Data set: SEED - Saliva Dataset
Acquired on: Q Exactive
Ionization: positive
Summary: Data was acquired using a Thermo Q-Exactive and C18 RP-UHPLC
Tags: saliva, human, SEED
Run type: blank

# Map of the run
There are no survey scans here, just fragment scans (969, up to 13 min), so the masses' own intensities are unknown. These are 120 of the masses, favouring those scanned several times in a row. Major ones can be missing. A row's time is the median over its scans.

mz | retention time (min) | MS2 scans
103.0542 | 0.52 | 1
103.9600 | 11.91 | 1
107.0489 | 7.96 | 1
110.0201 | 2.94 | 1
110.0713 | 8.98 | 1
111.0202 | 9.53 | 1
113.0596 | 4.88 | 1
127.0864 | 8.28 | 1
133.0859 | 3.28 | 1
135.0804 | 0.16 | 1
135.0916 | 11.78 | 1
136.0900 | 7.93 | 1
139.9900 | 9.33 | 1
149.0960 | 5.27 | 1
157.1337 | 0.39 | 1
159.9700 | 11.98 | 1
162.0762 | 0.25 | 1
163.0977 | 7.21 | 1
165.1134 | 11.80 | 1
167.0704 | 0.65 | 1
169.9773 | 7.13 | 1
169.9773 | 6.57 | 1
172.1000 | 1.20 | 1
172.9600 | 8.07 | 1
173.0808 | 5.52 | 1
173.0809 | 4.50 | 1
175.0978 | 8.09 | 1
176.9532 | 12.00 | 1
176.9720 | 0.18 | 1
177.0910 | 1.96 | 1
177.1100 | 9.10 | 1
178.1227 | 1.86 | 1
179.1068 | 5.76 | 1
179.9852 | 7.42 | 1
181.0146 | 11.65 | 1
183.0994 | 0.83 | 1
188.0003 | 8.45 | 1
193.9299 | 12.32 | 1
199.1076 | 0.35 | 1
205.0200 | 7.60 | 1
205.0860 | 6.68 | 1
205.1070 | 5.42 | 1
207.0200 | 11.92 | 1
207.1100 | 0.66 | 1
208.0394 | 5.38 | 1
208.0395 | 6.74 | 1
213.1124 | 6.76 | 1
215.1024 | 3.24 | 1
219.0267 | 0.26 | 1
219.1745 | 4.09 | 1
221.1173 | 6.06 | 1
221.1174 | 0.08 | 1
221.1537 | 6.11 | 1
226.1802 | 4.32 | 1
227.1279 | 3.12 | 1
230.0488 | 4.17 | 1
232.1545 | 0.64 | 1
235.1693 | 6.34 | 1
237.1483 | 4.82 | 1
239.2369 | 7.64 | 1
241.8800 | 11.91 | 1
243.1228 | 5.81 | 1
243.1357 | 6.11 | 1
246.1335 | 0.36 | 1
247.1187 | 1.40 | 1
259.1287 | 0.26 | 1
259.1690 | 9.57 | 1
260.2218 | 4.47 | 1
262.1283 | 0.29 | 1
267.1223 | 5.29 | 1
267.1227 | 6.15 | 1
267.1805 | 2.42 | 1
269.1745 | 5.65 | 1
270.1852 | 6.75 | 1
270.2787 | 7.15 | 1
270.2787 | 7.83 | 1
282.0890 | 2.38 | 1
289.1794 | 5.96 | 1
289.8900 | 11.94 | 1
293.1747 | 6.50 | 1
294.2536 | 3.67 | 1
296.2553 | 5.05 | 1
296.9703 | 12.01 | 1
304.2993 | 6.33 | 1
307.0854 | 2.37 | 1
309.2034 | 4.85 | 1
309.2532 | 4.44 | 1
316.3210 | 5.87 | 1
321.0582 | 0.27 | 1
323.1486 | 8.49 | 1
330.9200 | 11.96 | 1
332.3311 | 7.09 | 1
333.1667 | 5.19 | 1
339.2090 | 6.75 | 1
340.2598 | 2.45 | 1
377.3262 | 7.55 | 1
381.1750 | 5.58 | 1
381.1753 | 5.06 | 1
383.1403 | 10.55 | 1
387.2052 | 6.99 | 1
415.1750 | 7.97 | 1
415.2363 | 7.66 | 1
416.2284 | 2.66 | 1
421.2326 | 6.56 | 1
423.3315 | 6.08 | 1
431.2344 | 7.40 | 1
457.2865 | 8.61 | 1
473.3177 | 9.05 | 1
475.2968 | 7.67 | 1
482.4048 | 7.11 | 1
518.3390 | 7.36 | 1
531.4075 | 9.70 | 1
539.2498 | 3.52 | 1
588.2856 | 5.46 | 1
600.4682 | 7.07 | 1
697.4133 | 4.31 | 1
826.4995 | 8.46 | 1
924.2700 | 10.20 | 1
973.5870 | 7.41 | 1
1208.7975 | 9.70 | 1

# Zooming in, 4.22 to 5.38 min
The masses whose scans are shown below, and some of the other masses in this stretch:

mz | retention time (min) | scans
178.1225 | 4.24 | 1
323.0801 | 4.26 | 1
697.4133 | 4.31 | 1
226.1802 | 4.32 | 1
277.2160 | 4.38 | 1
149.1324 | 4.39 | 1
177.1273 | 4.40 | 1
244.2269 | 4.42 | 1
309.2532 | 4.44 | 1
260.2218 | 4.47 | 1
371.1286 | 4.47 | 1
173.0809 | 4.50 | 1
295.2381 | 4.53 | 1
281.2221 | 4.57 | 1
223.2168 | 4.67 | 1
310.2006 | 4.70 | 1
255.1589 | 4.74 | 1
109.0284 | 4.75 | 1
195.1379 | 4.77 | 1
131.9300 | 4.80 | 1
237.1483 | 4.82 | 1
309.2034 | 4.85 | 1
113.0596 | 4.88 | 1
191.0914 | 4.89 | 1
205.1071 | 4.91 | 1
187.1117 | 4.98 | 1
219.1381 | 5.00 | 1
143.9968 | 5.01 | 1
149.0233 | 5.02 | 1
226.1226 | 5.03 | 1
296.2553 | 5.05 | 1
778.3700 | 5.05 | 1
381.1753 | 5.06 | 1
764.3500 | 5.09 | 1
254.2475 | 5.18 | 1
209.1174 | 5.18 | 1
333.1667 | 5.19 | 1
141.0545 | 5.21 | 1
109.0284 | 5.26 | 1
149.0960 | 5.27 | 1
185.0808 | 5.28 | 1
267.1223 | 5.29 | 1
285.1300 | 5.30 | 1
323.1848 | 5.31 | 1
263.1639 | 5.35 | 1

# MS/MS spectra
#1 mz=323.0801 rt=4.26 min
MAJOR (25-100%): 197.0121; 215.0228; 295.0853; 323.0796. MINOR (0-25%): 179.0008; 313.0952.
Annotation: Likely metal adduct ion. Confidence 0.71.

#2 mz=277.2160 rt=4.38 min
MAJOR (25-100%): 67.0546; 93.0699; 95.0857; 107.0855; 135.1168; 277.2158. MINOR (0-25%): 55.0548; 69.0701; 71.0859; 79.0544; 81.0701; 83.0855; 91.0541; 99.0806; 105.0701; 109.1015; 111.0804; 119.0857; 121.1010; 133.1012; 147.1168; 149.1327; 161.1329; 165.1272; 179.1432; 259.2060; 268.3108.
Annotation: Likely the lipid FA 18:3;O (C18H30O3, [M+H-H2O]+). Confidence 0.71.
Peak formulas, by exact mass:
- 55.0548 = C4H7+
- 67.0546 = C5H7+
- 69.0701 = C5H9+
- 71.0859 = C5H11+
- 79.0544 = C6H7+
- 81.0701 = C6H9+
- 83.0855 = C6H11+
- 91.0541 = C7H7+
- 93.0699 = C7H9+
- 95.0857 = C7H11+
- 99.0806 = C6H11O+
- 105.0701 = C8H9+
- 107.0855 = C8H11+
- 109.1015 = C8H13+
- 111.0804 = C7H11O+
- 119.0857 = C9H11+
- 121.1010 = C9H13+
- 133.1012 = C10H13+
- 135.1168 = C10H15+
- 147.1168 = C11H15+
- 149.1327 = C11H17+
- 161.1329 = C12H17+
- 165.1272 = C11H17O+
- 179.1432 = C12H19O+ loss of C6H10O
- 259.2060 = C18H27O+ loss of H2O
- 277.2158 = C18H29O2+ (precursor)

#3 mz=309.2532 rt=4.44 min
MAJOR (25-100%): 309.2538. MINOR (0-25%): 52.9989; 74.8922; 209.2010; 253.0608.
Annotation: C18H33N2O2+; most likely C18H32N2O2 as [M+H]+. No structure assigned.

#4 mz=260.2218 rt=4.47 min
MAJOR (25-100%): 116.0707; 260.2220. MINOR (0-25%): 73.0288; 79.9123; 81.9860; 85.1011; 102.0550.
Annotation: C14H30NO3+; most likely C14H29NO3 as [M+H]+. No structure assigned. Confidence 0.89.
Peak formulas, by exact mass:
- 73.0288 = C3H5O2+
- 85.1011 = C6H13+
- 102.0550 = C4H8NO2+
- 116.0707 = C5H10NO2+
- 260.2220 = C14H30NO3+ (precursor)

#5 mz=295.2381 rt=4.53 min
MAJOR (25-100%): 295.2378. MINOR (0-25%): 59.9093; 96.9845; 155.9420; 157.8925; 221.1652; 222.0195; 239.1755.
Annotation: C17H31N2O2+; most likely C17H30N2O2 as [M+H]+. No structure assigned. Confidence 0.74.
Peak formulas, by exact mass:
- 221.1652 = C13H21N2O+ loss of C4H10O
- 239.1755 = C13H23N2O2+ loss of C4H8
- 295.2378 = C17H31N2O2+ (precursor)

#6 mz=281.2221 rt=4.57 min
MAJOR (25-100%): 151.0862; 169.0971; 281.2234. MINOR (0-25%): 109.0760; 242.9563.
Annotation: C16H29N2O2+; most likely C16H28N2O2 as [M+H]+. No structure assigned. Confidence 0.82.
Peak formulas, by exact mass:
- 109.0760 = C6H9N2+
- 151.0862 = C8H11N2O+
- 169.0971 = C8H13N2O2+
- 281.2234 = C16H29N2O2+ (precursor)

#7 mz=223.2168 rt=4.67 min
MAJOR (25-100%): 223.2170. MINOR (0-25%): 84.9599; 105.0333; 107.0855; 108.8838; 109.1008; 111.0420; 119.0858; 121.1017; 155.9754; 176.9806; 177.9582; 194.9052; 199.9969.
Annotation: By mass alone: 121.1017 C9H13+, 109.1008 C8H13+, 107.0855 C8H11+. Formula: undetermined. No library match.

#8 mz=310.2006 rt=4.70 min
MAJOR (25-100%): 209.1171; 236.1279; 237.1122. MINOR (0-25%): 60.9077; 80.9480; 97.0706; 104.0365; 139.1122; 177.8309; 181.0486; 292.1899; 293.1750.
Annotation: Best ion formula, uncertain: C17H28NO4+. Confidence 0.77.
Peak formulas, by exact mass:
- 139.1122 = C9H15O+
- 209.1171 = C12H17O3+
- 236.1279 = C13H18NO3+ loss of C4H10O
- 237.1122 = C13H17O4+ loss of C4H11N
- 292.1899 = C17H26NO3+ loss of H2O
- 293.1750 = C17H25O4+ loss of NH3

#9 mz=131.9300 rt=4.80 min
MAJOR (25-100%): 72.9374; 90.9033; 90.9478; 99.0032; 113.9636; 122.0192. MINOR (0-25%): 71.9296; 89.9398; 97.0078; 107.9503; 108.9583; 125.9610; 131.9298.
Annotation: Likely inorganic or metal-containing ion. Confidence 0.80.

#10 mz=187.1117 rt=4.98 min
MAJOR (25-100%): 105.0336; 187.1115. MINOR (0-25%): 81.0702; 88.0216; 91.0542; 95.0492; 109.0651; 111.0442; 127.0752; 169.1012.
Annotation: Ion formula C13H15O+; adduct and structure open. Confidence 0.99.
Peak formulas, by exact mass:
- 81.0702 = C6H9+
- 91.0542 = C7H7+ loss of C6H8O
- 95.0492 = C6H7O+ loss of C7H8
- 105.0336 = C7H5O+ loss of C6H10
- 109.0651 = C7H9O+ loss of C6H6
- 169.1012 = C13H13+ loss of H2O
- 187.1115 = C13H15O+ (precursor)

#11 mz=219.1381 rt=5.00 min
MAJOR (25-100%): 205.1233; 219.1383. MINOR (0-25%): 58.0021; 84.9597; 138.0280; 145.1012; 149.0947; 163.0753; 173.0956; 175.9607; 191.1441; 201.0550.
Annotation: Ion formula C14H19O2+; adduct and structure open. Confidence 0.93.
Peak formulas, by exact mass:
- 145.1012 = C11H13+ loss of C3H6O2
- 163.0753 = C10H11O2+ loss of C4H8
- 173.0956 = C12H13O+ loss of C2H6O
- 191.1441 = C13H19O+ loss of CO
- 205.1233 = C13H17O2+ loss of CH2
- 219.1383 = C14H19O2+ (precursor)
Chance of each structure for C14H18O2 [M+H]+:
- 2,2,7-trimethyl-5,8-dimethylidene-3,4-dihydrochromen-6-ol, C=c1c(O)c(C)c(=C)c2c1CCC(C)(C)O2: 0.14
- other: 0.86

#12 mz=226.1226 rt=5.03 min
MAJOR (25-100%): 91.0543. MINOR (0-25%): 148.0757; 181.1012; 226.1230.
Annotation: Ion formula C15H16NO+; adduct and structure open. Confidence 1.00.
Peak formulas, by exact mass:
- 91.0543 = C7H7+
- 148.0757 = C9H10NO+ loss of C6H6
- 181.1012 = C14H13+ loss of CH3NO
- 226.1230 = C15H16NO+ (precursor)

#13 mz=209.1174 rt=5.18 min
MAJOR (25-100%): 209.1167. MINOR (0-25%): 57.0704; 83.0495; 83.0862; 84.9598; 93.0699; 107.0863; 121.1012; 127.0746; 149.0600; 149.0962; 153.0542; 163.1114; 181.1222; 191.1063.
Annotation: Ion formula C12H17O3+; adduct and structure open. Confidence 1.00.
Peak formulas, by exact mass:
- 57.0704 = C4H9+
- 83.0495 = C5H7O+
- 83.0862 = C6H11+
- 93.0699 = C7H9+
- 107.0863 = C8H11+
- 121.1012 = C9H13+ loss of C3H4O3
- 127.0746 = C7H11O2+ loss of C5H6O
- 149.0600 = C9H9O2+ loss of C3H8O
- 149.0962 = C10H13O+ loss of C2H4O2
- 153.0542 = C8H9O3+ loss of C4H8
- 163.1114 = C11H15O+ loss of CH2O2
- 181.1222 = C11H17O2+ loss of CO
- 191.1063 = C12H15O2+ loss of H2O
- 209.1167 = C12H17O3+ (precursor)

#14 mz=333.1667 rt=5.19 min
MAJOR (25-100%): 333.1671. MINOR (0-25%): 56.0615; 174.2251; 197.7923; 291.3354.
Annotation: Best ion formula, uncertain: C17H26NaO5+. Another ion of the same compound would help confirm this.

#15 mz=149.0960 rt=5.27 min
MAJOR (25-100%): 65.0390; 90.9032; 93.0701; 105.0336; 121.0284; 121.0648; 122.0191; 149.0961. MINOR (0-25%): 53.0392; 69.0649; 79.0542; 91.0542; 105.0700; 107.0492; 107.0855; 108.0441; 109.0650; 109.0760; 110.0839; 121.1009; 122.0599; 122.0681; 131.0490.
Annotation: Ion formula C10H13O+; adduct and structure open. Confidence 1.00.
Peak formulas, by exact mass:
- 53.0392 = C4H5+ loss of C6H8O
- 65.0390 = C5H5+ loss of C5H8O
- 79.0542 = C6H7+ loss of C4H6O
- 91.0542 = C7H7+ loss of C3H6O
- 93.0701 = C7H9+ loss of C3H4O
- 105.0336 = C7H5O+ loss of C3H8
- 105.0700 = C8H9+ loss of C2H4O
- 107.0492 = C7H7O+ loss of C3H6
- 107.0855 = C8H11+ loss of C2H2O
- 109.0650 = C7H9O+ loss of C3H4
- 121.0648 = C8H9O+ loss of C2H4
- 121.1009 = C9H13+ loss of CO
- 149.0961 = C10H13O+ (precursor)

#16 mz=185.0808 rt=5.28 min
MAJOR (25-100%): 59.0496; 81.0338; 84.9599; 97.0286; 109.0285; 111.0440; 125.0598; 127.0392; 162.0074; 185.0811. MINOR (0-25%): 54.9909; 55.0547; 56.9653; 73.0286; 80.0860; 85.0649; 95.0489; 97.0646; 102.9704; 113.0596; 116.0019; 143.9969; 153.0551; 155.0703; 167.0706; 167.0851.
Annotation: Ion formula C9H13O4+; adduct and structure open. Confidence 1.00.
Peak formulas, by exact mass:
- 55.0547 = C4H7+
- 59.0496 = C3H7O+
- 73.0286 = C3H5O2+
- 81.0338 = C5H5O+
- 85.0649 = C5H9O+
- 95.0489 = C6H7O+ loss of C3H6O3
- 97.0286 = C5H5O2+ loss of C4H8O2
- 97.0646 = C6H9O+ loss of C3H4O3
- 109.0285 = C6H5O2+ loss of C3H8O2
- 111.0440 = C6H7O2+ loss of C3H6O2
- 113.0596 = C6H9O2+ loss of C3H4O2
- 125.0598 = C7H9O2+ loss of C2H4O2
- 127.0392 = C6H7O3+ loss of C3H6O
- 153.0551 = C8H9O3+ loss of CH4O
- 155.0703 = C8H11O3+ loss of CH2O
- 167.0706 = C9H11O3+ loss of H2O
- 185.0811 = C9H13O4+ (precursor)

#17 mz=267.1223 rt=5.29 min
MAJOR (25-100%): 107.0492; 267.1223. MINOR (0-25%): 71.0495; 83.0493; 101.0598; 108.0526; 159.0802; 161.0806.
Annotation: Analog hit: Phomopsolid B | CC=C(C)C(=O)OC1C=CC(=O)OC1C=CC(O)C(C)O | [M+H-H2O]+ | delta -12.0000 | -C. 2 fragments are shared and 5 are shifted. Ion formula C14H19O5+. The link is tentative.
Peak formulas, by exact mass:
- 71.0495 = C4H7O+
- 83.0493 = C5H7O+
- 101.0598 = C5H9O2+
- 107.0492 = C7H7O+
- 267.1223 = C14H19O5+ (precursor)

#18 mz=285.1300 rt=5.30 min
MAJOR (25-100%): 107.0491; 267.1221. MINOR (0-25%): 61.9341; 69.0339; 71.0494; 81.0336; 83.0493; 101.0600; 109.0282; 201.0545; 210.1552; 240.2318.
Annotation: By mass alone: 107.0491 C7H7O+, 101.0600 C5H9O2+, 83.0493 C5H7O+, 71.0494 C4H7O+, 69.0339 C4H5O+. Formula: undetermined. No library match.

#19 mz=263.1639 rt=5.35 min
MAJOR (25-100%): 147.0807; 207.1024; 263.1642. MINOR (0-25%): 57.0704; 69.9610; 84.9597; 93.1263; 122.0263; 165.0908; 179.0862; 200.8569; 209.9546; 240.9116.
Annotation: Best ion formula, uncertain: C16H23O3+. Confidence 0.89.
Peak formulas, by exact mass:
- 57.0704 = C4H9+
- 147.0807 = C10H11O+
- 165.0908 = C10H13O2+ loss of C6H10O
- 179.0862 = C14H11+
- 207.1024 = C12H15O3+ loss of C4H8
- 263.1642 = C16H23O3+ (precursor)
Chance of each structure for C16H22O3 [M+H]+:
- CC1(C)CCc2c(cc3c(c2O)CCC(C)(C)O3)O1: 0.11
- 8-methoxy-2,2-dimethyl-7-(2-methylpropoxy)chromene, COc1c(OCC(C)C)ccc2c1OC(C)(C)C=C2: 0.07
- 6-methoxy-2,2-dimethyl-7-(2-methylpropoxy)chromene, COc1cc2c(cc1OCC(C)C)OC(C)(C)C=C2: 0.07
- other: 0.75

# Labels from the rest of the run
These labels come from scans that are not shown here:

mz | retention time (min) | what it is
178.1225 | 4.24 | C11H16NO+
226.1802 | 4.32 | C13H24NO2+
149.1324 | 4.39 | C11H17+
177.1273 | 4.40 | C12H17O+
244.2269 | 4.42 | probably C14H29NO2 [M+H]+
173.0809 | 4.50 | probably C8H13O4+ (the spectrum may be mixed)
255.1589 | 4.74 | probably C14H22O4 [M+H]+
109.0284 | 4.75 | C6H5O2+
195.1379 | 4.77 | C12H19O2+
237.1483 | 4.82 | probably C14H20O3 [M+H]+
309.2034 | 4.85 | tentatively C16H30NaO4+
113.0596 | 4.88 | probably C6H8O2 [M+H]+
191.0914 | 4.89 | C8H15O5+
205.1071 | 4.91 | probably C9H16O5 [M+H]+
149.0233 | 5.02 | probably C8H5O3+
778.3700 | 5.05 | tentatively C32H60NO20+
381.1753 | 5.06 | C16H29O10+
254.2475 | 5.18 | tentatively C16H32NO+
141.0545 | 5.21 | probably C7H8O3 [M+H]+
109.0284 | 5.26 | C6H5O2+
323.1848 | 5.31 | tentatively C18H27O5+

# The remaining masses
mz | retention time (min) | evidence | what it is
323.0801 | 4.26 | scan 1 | probably a metal adduct ion
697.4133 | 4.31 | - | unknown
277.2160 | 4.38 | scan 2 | likely FA 18:3;O, C18H30O3 [M+H-H2O]+
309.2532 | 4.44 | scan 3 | probably C18H32N2O2 [M+H]+
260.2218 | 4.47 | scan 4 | probably C14H29NO3 [M+H]+
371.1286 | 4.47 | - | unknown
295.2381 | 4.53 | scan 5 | probably C17H30N2O2 [M+H]+
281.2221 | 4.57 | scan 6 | probably C16H28N2O2 [M+H]+
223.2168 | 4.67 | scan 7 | unknown
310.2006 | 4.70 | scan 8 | tentatively C17H28NO4+
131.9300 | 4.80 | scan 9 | probably an inorganic or metal-containing ion
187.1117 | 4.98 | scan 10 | C13H15O+
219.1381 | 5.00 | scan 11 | C14H19O2+
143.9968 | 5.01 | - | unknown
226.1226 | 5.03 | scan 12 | C15H16NO+
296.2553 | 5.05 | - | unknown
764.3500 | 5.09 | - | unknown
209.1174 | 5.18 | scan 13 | C12H17O3+
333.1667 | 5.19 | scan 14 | tentatively C17H26NaO5+
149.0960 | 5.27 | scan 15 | C10H13O+
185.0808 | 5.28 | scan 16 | C9H13O4+
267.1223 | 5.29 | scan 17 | C14H19O5+
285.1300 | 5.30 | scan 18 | unknown
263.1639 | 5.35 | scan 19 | tentatively C16H23O3+